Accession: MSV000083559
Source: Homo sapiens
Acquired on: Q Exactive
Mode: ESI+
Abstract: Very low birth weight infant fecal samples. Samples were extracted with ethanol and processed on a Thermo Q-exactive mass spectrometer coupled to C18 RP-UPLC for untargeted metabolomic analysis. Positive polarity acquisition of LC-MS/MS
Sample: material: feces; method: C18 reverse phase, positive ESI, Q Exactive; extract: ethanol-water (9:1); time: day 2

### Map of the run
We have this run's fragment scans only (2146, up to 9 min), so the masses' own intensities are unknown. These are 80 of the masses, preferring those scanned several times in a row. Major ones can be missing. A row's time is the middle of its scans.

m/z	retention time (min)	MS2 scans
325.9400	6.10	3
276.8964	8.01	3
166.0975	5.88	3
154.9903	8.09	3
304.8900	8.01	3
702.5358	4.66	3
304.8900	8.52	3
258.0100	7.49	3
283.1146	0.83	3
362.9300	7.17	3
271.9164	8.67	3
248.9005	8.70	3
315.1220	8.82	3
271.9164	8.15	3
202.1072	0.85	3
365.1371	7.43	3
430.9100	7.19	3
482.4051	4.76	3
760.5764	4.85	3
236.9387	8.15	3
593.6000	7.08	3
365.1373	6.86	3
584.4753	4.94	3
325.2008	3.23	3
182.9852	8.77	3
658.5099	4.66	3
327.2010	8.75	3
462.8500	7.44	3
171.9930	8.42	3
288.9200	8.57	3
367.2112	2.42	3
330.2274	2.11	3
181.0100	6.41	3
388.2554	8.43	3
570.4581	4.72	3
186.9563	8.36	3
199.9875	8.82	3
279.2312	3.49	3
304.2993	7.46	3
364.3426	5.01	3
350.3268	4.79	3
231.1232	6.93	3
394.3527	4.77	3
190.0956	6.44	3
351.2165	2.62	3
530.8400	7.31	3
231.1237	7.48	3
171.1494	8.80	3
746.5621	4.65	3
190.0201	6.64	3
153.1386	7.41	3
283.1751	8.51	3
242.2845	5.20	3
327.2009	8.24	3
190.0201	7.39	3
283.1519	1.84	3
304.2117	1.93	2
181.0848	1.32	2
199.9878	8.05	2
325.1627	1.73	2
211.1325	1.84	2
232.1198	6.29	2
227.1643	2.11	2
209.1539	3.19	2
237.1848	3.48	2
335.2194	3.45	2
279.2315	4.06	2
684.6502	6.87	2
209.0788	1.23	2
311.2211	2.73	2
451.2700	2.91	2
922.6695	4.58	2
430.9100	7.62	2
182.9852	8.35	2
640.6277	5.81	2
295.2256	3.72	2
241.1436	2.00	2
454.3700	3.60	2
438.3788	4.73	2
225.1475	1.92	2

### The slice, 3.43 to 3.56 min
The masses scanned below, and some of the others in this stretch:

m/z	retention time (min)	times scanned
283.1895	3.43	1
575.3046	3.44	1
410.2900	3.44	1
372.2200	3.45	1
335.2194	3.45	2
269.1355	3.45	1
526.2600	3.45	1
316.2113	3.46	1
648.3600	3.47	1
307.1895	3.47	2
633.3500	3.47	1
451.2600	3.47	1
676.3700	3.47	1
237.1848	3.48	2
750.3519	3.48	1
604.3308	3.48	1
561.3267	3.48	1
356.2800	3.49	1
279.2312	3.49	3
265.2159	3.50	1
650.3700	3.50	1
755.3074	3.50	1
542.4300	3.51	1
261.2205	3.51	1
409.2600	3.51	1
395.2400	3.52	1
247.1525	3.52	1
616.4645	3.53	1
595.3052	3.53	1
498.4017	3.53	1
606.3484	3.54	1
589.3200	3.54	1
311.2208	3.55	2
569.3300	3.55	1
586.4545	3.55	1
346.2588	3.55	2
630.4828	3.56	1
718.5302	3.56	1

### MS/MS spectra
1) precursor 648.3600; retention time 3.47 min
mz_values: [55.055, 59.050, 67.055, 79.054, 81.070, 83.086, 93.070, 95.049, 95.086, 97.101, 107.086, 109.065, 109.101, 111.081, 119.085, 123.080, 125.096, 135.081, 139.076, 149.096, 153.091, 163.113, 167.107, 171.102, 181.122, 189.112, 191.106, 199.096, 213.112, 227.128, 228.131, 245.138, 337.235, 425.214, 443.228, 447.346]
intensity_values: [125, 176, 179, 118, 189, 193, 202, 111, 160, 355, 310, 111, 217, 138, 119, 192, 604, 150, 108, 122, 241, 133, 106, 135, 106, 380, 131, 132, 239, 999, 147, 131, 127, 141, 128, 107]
Low-mass fragments fit 163.113 C11H15O+, 135.081 C9H11O+, 119.085 C9H11+, 111.081 C7H11O+, 109.101 C8H13+, 109.065 C7H9O+, 107.086 C8H11+, 97.101 C7H13+, 95.086 C7H11+, 93.070 C7H9+, 83.086 C6H11+, 81.070 C6H9+, 79.054 C6H7+, 67.055 C5H7+, 59.050 C3H7O+, 55.055 C4H7+. Ranked ion formulas (unconfirmed): C31H54NO13+ 0.45.

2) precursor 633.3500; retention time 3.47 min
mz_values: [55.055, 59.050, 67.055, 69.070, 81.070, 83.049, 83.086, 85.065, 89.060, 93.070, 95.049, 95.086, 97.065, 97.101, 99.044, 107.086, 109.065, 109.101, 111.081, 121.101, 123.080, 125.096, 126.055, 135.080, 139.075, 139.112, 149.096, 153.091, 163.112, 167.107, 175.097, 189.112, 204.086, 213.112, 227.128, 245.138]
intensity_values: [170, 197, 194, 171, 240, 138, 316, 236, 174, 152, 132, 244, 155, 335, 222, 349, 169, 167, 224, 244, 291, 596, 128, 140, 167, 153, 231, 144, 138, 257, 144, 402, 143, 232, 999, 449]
Low-mass fragments fit 163.112 C11H15O+, 121.101 C9H13+, 109.101 C8H13+, 109.065 C7H9O+, 107.086 C8H11+, 97.101 C7H13+, 97.065 C6H9O+, 95.086 C7H11+, 95.049 C6H7O+, 93.070 C7H9+, 89.060 C4H9O2+, 83.086 C6H11+, 83.049 C5H7O+, 81.070 C6H9+, 69.070 C5H9+, 67.055 C5H7+, 59.050 C3H7O+, 55.055 C4H7+. Possible markers: 89.060 (polyethylene glycol unit). Ranked ion formulas (unconfirmed): C31H53O13+ 0.23.

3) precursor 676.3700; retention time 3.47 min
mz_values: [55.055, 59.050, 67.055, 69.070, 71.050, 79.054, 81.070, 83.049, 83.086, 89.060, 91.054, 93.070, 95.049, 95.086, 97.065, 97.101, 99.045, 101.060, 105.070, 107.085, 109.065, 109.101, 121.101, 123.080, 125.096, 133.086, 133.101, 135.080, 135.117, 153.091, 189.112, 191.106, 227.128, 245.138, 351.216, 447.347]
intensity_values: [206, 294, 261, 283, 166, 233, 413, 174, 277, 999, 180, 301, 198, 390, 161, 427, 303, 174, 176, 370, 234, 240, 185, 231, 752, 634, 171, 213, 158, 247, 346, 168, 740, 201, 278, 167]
Low-mass fragments fit 135.117 C10H15+, 133.101 C10H13+, 121.101 C9H13+, 109.101 C8H13+, 107.085 C8H11+, 105.070 C8H9+, 99.045 C5H7O2+, 97.101 C7H13+, 95.086 C7H11+, 93.070 C7H9+, 91.054 C7H7+, 89.060 C4H9O2+, 83.086 C6H11+, 83.049 C5H7O+, 81.070 C6H9+, 79.054 C6H7+, 71.050 C4H7O+, 69.070 C5H9+, 67.055 C5H7+, 59.050 C3H7O+, 55.055 C4H7+. Possible markers: 91.054 (benzyl or tropylium), 89.060 (polyethylene glycol unit). Ranked ion formulas (unconfirmed): C36H54NO11+ 0.40.

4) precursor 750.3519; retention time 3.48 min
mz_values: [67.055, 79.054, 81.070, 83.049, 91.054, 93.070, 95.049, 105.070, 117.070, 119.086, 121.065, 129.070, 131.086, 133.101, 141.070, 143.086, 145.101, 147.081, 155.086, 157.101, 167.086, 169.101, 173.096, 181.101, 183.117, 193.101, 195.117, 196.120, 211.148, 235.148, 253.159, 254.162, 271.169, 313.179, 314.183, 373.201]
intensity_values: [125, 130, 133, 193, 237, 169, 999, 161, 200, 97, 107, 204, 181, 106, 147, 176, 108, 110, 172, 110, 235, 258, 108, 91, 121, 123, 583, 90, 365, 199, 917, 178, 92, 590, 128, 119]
Likely formula C34H52O17 ([M+NH4]+, ion C34H56NO17+).
Fragment ions:
- 67.055 C5H7+
- 79.054 C6H7+
- 81.070 C6H9+
- 83.049 C5H7O+
- 91.054 C7H7+
- 93.070 C7H9+
- 95.049 C6H7O+
- 105.070 C8H9+
- 117.070 C9H9+
- 119.086 C9H11+
- 121.065 C8H9O+
- 129.070 C10H9+
- 131.086 C10H11+
- 133.101 C10H13+
- 141.070 C11H9+
- 143.086 C11H11+
- 145.101 C11H13+
- 147.081 C10H11O+
- 155.086 C12H11+
- 157.101 C12H13+
- 167.086 C13H11+
- 169.101 C13H13+
- 173.096 C12H13O+
- 181.101 C14H13+
- 183.117 C14H15+
- 193.101 C15H13+
- 195.117 C15H15+
- 211.148 C16H19+
- 235.148 C18H19+
- 253.159 C18H21O+
- 271.169 C18H23O2+
- 313.179 C20H25O3+
- 373.201 C22H29O5+

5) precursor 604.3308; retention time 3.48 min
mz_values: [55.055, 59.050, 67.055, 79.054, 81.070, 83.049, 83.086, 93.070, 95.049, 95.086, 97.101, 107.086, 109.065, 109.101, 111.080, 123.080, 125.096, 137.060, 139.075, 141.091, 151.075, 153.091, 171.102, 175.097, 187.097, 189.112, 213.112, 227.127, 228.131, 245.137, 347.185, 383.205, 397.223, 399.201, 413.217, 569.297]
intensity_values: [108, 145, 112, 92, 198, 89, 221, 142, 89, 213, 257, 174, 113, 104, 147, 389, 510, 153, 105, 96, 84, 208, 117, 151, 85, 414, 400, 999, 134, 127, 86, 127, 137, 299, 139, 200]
Likely formula C29H46O12 ([M+NH4]+, ion C29H50NO12+). This scan alone may not settle the call.
Fragment ions:
- 55.055 C4H7+
- 59.050 C3H7O+
- 67.055 C5H7+
- 79.054 C6H7+
- 81.070 C6H9+
- 83.049 C5H7O+
- 83.086 C6H11+
- 93.070 C7H9+
- 95.049 C6H7O+
- 95.086 C7H11+
- 97.101 C7H13+
- 107.086 C8H11+
- 109.065 C7H9O+
- 109.101 C8H13+
- 111.080 C7H11O+
- 123.080 C8H11O+
- 125.096 C8H13O+
- 137.060 C8H9O2+
- 139.075 C8H11O2+
- 141.091 C8H13O2+
- 151.075 C9H11O2+
- 153.091 C9H13O2+
- 171.102 C9H15O3+
- 175.097 C8H15O4+
- 187.097 C9H15O4+
- 189.112 C9H17O4+
- 213.112 C11H17O4+
- 227.127 C12H19O4+
- 383.205 C20H31O7+
- 397.223 C21H33O7+
- 399.201 C20H31O8+
- 413.217 C21H33O8+
- 569.297 C29H45O11+ (loss of H2O + NH3)

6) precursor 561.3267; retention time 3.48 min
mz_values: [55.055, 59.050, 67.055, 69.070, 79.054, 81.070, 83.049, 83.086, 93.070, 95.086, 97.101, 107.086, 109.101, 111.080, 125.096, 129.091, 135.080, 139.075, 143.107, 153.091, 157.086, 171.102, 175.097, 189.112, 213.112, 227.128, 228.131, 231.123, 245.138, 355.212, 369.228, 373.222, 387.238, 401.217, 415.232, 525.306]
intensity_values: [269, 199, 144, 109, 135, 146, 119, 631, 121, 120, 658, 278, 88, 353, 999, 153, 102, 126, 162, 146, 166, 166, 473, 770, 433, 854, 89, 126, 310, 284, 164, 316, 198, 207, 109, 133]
Ion formula probably C28H49O11+.
Fragment ions:
- 55.055 C4H7+
- 59.050 C3H7O+
- 67.055 C5H7+
- 69.070 C5H9+
- 79.054 C6H7+
- 81.070 C6H9+
- 83.049 C5H7O+
- 83.086 C6H11+
- 93.070 C7H9+
- 95.086 C7H11+
- 97.101 C7H13+
- 107.086 C8H11+
- 109.101 C8H13+
- 111.080 C7H11O+
- 125.096 C8H13O+
- 129.091 C7H13O2+
- 135.080 C9H11O+
- 139.075 C8H11O2+
- 143.107 C8H15O2+
- 153.091 C9H13O2+
- 157.086 C8H13O3+
- 171.102 C9H15O3+
- 175.097 C8H15O4+
- 189.112 C9H17O4+
- 213.112 C11H17O4+
- 227.128 C12H19O4+
- 231.123 C11H19O5+
- 245.138 C12H21O5+
- 355.212 C19H31O6+
- 369.228 C20H33O6+
- 373.222 C19H33O7+
- 387.238 C20H35O7+
- 401.217 C20H33O8+
- 415.232 C21H35O8+
- 525.306 C28H45O9+ (loss of 2 H2O)

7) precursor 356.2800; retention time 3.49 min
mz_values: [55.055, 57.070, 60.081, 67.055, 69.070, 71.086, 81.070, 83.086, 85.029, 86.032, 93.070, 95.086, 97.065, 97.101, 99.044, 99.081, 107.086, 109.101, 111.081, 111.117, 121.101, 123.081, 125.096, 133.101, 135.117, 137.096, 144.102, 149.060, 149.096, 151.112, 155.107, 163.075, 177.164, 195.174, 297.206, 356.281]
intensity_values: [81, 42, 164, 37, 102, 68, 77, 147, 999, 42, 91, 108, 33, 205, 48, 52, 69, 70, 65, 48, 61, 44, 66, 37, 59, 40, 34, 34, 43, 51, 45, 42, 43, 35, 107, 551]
Fragments are those of a acylcarnitine. Mass fits CAR 13:1, C20H37NO4, as [M+H]+.
Fragment ions:
- 55.055 C4H7+
- 57.070 C4H9+
- 60.081 C3H10N+
- 69.070 C5H9+
- 71.086 C5H11+
- 81.070 C6H9+
- 83.086 C6H11+
- 85.029 C4H5O2+
- 93.070 C7H9+
- 95.086 C7H11+
- 97.101 C7H13+
- 99.044 C5H7O2+
- 99.081 C6H11O+
- 107.086 C8H11+
- 109.101 C8H13+
- 111.081 C7H11O+
- 111.117 C8H15+
- 121.101 C9H13+
- 123.081 C8H11O+
- 125.096 C8H13O+
- 135.117 C10H15+
- 137.096 C9H13O+
- 149.096 C10H13O+
- 151.112 C10H15O+
- 155.107 C9H15O2+
- 163.075 C10H11O2+
- 177.164 C13H21+
- 297.206 C17H29O4+ (loss of C3H9N)
- 356.281 precursor

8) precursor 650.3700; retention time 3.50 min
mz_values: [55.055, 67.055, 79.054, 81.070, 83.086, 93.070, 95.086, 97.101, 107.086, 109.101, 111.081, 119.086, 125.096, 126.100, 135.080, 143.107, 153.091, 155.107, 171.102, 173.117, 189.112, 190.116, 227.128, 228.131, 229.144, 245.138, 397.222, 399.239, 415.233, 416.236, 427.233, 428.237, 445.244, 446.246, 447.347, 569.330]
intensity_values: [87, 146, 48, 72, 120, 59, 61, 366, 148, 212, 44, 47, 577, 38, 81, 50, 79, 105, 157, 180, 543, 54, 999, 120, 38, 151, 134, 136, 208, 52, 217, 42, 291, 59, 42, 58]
Ion formula probably C31H56NO13+.
Fragment ions:
- 55.055 C4H7+
- 67.055 C5H7+
- 79.054 C6H7+
- 81.070 C6H9+
- 83.086 C6H11+
- 93.070 C7H9+
- 95.086 C7H11+
- 97.101 C7H13+
- 107.086 C8H11+
- 109.101 C8H13+
- 111.081 C7H11O+
- 119.086 C9H11+
- 125.096 C8H13O+
- 135.080 C9H11O+
- 143.107 C8H15O2+
- 153.091 C9H13O2+
- 155.107 C9H15O2+
- 171.102 C9H15O3+
- 173.117 C9H17O3+
- 189.112 C9H17O4+
- 227.128 C12H19O4+
- 245.138 C12H21O5+
- 397.222 C21H33O7+
- 399.239 C21H35O7+
- 415.233 C21H35O8+
- 427.233 C22H35O8+
- 445.244 C22H37O9+
- 447.347 C28H47O4+
- 569.330 C30H49O10+

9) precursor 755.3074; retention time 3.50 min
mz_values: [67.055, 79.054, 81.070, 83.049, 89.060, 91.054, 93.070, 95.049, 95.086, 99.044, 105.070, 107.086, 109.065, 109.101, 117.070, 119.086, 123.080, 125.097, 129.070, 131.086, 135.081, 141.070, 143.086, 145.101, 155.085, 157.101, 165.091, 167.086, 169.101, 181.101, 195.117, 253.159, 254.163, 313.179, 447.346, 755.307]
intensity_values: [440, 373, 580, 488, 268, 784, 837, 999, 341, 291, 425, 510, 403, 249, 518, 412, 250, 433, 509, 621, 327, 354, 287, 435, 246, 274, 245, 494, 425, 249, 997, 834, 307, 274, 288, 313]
Elutes with scan 4, and together they fit one molecule, C34H52O17, as [M+NH4]+ there and [M+Na]+ here. That would make the ion C34H52NaO17+.
Fragment ions:
- 67.055 C5H7+
- 79.054 C6H7+
- 81.070 C6H9+
- 83.049 C5H7O+
- 89.060 C4H9O2+
- 91.054 C7H7+
- 93.070 C7H9+
- 95.049 C6H7O+
- 95.086 C7H11+
- 99.044 C5H7O2+
- 105.070 C8H9+
- 107.086 C8H11+
- 109.065 C7H9O+
- 109.101 C8H13+
- 117.070 C9H9+
- 119.086 C9H11+
- 123.080 C8H11O+
- 125.097 C8H13O+
- 129.070 C10H9+
- 131.086 C10H11+
- 135.081 C9H11O+
- 141.070 C11H9+
- 143.086 C11H11+
- 145.101 C11H13+
- 155.085 C12H11+
- 157.101 C12H13+
- 165.091 C10H13O2+
- 167.086 C13H11+
- 169.101 C13H13+
- 181.101 C14H13+
- 195.117 C15H15+
- 253.159 C18H21O+
- 755.307 precursor

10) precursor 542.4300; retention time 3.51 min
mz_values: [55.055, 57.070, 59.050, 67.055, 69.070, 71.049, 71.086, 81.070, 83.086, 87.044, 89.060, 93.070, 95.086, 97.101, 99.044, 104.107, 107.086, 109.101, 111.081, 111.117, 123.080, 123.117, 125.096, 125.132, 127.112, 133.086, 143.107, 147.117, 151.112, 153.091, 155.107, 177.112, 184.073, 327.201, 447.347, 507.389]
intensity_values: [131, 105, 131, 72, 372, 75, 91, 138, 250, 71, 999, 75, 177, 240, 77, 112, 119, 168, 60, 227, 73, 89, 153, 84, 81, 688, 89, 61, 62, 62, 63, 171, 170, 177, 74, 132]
Likely formula C27H56O9 ([M+NH4]+, ion C27H60NO9+).
Ranked candidates for C27H56O9 [M+NH4]+:
- CCCCCCCCCCCC(O)COCCOCCOCCOCCOCCOCCOCCO (in silico): 0.09
- CCCCCCCCCCCCOCOCCOCCOCCOCCOCCOCCOCCO: 0.05
- other: 0.86
Fragment ions:
- 55.055 C4H7+
- 57.070 C4H9+
- 59.050 C3H7O+
- 67.055 C5H7+
- 69.070 C5H9+
- 71.049 C4H7O+
- 71.086 C5H11+
- 81.070 C6H9+
- 83.086 C6H11+
- 87.044 C4H7O2+
- 89.060 C4H9O2+
- 93.070 C7H9+
- 95.086 C7H11+
- 97.101 C7H13+
- 99.044 C5H7O2+
- 107.086 C8H11+
- 109.101 C8H13+
- 111.081 C7H11O+
- 111.117 C8H15+
- 123.080 C8H11O+
- 123.117 C9H15+
- 125.096 C8H13O+
- 125.132 C9H17+
- 127.112 C8H15O+
- 133.086 C6H13O3+
- 143.107 C8H15O2+
- 147.117 C11H15+
- 151.112 C10H15O+
- 153.091 C9H13O2+
- 155.107 C9H15O2+
- 177.112 C8H17O4+
- 327.201 C14H31O8+
- 507.389 C27H55O8+ (loss of H2O + NH3)

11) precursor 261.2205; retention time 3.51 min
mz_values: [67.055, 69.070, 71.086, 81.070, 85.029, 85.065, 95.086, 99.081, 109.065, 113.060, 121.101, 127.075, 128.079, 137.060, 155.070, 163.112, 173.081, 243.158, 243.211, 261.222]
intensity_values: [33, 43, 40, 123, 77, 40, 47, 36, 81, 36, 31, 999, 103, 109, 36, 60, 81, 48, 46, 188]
The ion is C18H29O+. This scan alone may not settle the call. Some main peaks are unassigned, so the spectrum may be mixed.

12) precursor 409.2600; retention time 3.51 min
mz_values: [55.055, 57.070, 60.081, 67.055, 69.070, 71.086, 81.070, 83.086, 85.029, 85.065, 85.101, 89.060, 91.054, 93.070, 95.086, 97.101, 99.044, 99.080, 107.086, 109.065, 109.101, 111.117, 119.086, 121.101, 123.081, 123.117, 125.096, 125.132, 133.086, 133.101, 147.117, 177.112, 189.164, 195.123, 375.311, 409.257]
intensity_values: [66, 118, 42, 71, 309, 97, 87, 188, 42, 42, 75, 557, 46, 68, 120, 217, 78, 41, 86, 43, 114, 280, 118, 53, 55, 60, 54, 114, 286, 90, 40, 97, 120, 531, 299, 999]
Low-mass fragments fit 147.117 C11H15+, 133.101 C10H13+, 125.132 C9H17+, 123.117 C9H15+, 121.101 C9H13+, 119.086 C9H11+, 111.117 C8H15+, 109.101 C8H13+, 107.086 C8H11+, 97.101 C7H13+, 95.086 C7H11+, 93.070 C7H9+, 91.054 C7H7+, 89.060 C4H9O2+, 85.101 C6H13+, 85.065 C5H9O+, 85.029 C4H5O2+, 83.086 C6H11+, 81.070 C6H9+, 71.086 C5H11+, 69.070 C5H9+, 67.055 C5H7+, 60.081 C3H10N+, 57.070 C4H9+, 55.055 C4H7+. Possible markers: 89.060 (polyethylene glycol unit). Ranked ion formulas (unconfirmed): C23H37O6+ 0.32.

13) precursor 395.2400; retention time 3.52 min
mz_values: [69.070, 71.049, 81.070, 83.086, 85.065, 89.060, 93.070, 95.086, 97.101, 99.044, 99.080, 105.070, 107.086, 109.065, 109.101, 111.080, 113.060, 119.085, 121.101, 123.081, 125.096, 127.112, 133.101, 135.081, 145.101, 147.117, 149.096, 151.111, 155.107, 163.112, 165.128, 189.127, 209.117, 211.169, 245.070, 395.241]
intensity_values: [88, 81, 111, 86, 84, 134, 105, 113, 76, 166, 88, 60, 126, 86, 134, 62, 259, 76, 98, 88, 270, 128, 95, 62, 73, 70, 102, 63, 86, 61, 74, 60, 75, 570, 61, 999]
Low-mass fragments fit 149.096 C10H13O+, 147.117 C11H15+, 145.101 C11H13+, 135.081 C9H11O+, 133.101 C10H13+, 123.081 C8H11O+, 121.101 C9H13+, 119.085 C9H11+, 109.101 C8H13+, 107.086 C8H11+, 105.070 C8H9+, 97.101 C7H13+, 95.086 C7H11+, 93.070 C7H9+, 89.060 C4H9O2+, 83.086 C6H11+, 81.070 C6H9+, 71.049 C4H7O+, 69.070 C5H9+. Possible markers: 89.060 (polyethylene glycol unit). Ranked ion formulas (unconfirmed): C20H36NaO6+ 0.13.

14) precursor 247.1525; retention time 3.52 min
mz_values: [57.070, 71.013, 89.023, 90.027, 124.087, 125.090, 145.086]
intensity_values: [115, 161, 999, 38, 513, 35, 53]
Tentatively dibutyl (s)-malate, CCCCOC(=O)CC(O)C(=O)OCCCC (C12H22O5, [M+H]+).
Ranked candidates for C12H22O5 [M+H]+:
- dibutyl (s)-malate, CCCCOC(=O)CC(O)C(=O)OCCCC: 0.67
- other: 0.33
Fragment ions:
- 57.070 C4H9+
- 71.013 C3H3O2+
- 89.023 C3H5O3+
- 145.086 C7H13O3+

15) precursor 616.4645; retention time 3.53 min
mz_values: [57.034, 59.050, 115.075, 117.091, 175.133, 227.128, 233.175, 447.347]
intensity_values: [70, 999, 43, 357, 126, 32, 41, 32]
Likely PPG (10), CC(O)COC(C)COC(C)COC(C)COC(C)COC(C)COC(C)COC(C)COC(C)COC(C)CO (C30H62O11, [M+NH4]+).
Ranked candidates for C30H62O11 [M+NH4]+:
- PPG (10), CC(O)COC(C)COC(C)COC(C)COC(C)COC(C)COC(C)COC(C)COC(C)COC(C)CO: 0.80
- CC(O)COC(C)COC(C)COC(C)COC(C)COCC(C)OCC(C)OCC(C)OCC(C)OCC(C)O: 0.06
- other: 0.14
Fragment ions:
- 57.034 C3H5O+
- 59.050 C3H7O+
- 115.075 C6H11O2+
- 117.091 C6H13O2+
- 175.133 C9H19O3+
- 233.175 C12H25O4+

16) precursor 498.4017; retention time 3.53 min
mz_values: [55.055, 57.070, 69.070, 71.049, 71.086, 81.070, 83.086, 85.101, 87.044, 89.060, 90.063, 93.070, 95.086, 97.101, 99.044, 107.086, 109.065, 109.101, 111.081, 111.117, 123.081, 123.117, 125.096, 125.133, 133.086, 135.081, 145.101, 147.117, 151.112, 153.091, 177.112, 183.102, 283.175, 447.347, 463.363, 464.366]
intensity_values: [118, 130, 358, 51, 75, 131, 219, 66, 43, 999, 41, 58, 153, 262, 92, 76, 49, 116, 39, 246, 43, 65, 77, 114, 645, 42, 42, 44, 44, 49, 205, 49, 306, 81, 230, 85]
Likely formula C25H52O8 ([M+NH4]+, ion C25H56NO8+).
Ranked candidates for C25H52O8 [M+NH4]+:
- CCCCCCCCCCCC(O)COCCOCCOCCOCCOCCOCCO (in silico): 0.10
- CCCCCCCCCCCOCCOCCOCCOCCOCCOCCOCCO: 0.04
- other: 0.86
Fragment ions:
- 55.055 C4H7+
- 57.070 C4H9+
- 69.070 C5H9+
- 71.049 C4H7O+
- 71.086 C5H11+
- 81.070 C6H9+
- 83.086 C6H11+
- 85.101 C6H13+
- 87.044 C4H7O2+
- 89.060 C4H9O2+
- 93.070 C7H9+
- 95.086 C7H11+
- 97.101 C7H13+
- 99.044 C5H7O2+
- 107.086 C8H11+
- 109.065 C7H9O+
- 109.101 C8H13+
- 111.117 C8H15+
- 123.081 C8H11O+
- 123.117 C9H15+
- 125.096 C8H13O+
- 125.133 C9H17+
- 133.086 C6H13O3+
- 135.081 C9H11O+
- 145.101 C11H13+
- 147.117 C11H15+
- 151.112 C10H15O+
- 153.091 C9H13O2+
- 177.112 C8H17O4+
- 183.102 C10H15O3+
- 283.175 C12H27O7+
- 463.363 C25H51O7+ (loss of H2O + NH3)

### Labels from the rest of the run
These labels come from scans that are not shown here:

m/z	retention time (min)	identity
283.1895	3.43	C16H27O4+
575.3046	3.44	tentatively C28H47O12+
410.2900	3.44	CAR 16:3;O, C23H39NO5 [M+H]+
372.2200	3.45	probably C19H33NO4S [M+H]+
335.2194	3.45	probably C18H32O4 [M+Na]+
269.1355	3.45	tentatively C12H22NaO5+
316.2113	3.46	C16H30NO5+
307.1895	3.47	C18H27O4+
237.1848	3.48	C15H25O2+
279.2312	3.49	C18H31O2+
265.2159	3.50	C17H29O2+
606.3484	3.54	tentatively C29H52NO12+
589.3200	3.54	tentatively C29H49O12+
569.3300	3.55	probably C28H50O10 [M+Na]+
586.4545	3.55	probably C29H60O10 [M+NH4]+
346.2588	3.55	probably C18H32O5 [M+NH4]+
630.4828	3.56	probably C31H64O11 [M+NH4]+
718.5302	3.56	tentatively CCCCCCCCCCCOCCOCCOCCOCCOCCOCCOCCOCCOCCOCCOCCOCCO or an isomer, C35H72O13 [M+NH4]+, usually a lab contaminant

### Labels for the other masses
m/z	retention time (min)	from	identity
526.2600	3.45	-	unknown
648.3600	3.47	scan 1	unknown
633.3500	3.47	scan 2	unknown
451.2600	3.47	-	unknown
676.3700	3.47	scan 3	unknown
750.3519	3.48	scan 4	probably C34H52O17 [M+NH4]+
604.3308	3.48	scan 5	probably C29H46O12 [M+NH4]+
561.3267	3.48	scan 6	tentatively C28H49O11+
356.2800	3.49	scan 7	CAR 13:1, C20H37NO4 [M+H]+
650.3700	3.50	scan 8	tentatively C31H56NO13+
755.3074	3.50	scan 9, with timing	probably [M+Na]+ of the molecule that gives 750.3519 (C34H52O17)
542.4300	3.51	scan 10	probably C27H56O9 [M+NH4]+
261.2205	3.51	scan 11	probably C18H29O+ (the spectrum may be mixed)
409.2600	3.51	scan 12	unknown
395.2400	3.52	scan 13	unknown
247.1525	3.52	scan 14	tentatively dibutyl (s)-malate, C12H22O5 [M+H]+, usually a lab contaminant
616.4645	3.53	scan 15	likely PPG (10), C30H62O11 [M+NH4]+, usually a lab contaminant
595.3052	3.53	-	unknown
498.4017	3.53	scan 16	probably C25H52O8 [M+NH4]+
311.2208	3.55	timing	probably [M+H-H2O]+ of the molecule that gives 346.2588 (C18H32O5)

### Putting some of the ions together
- At 3.48 min, 2 masses probably come from one molecule, C34H52O17: 750.3519 [M+NH4]+ and 755.3074 [M+Na]+.
- At 3.55 min, 2 masses probably come from one molecule, C18H32O5: 346.2588 [M+NH4]+ and 311.2208 [M+H-H2O]+.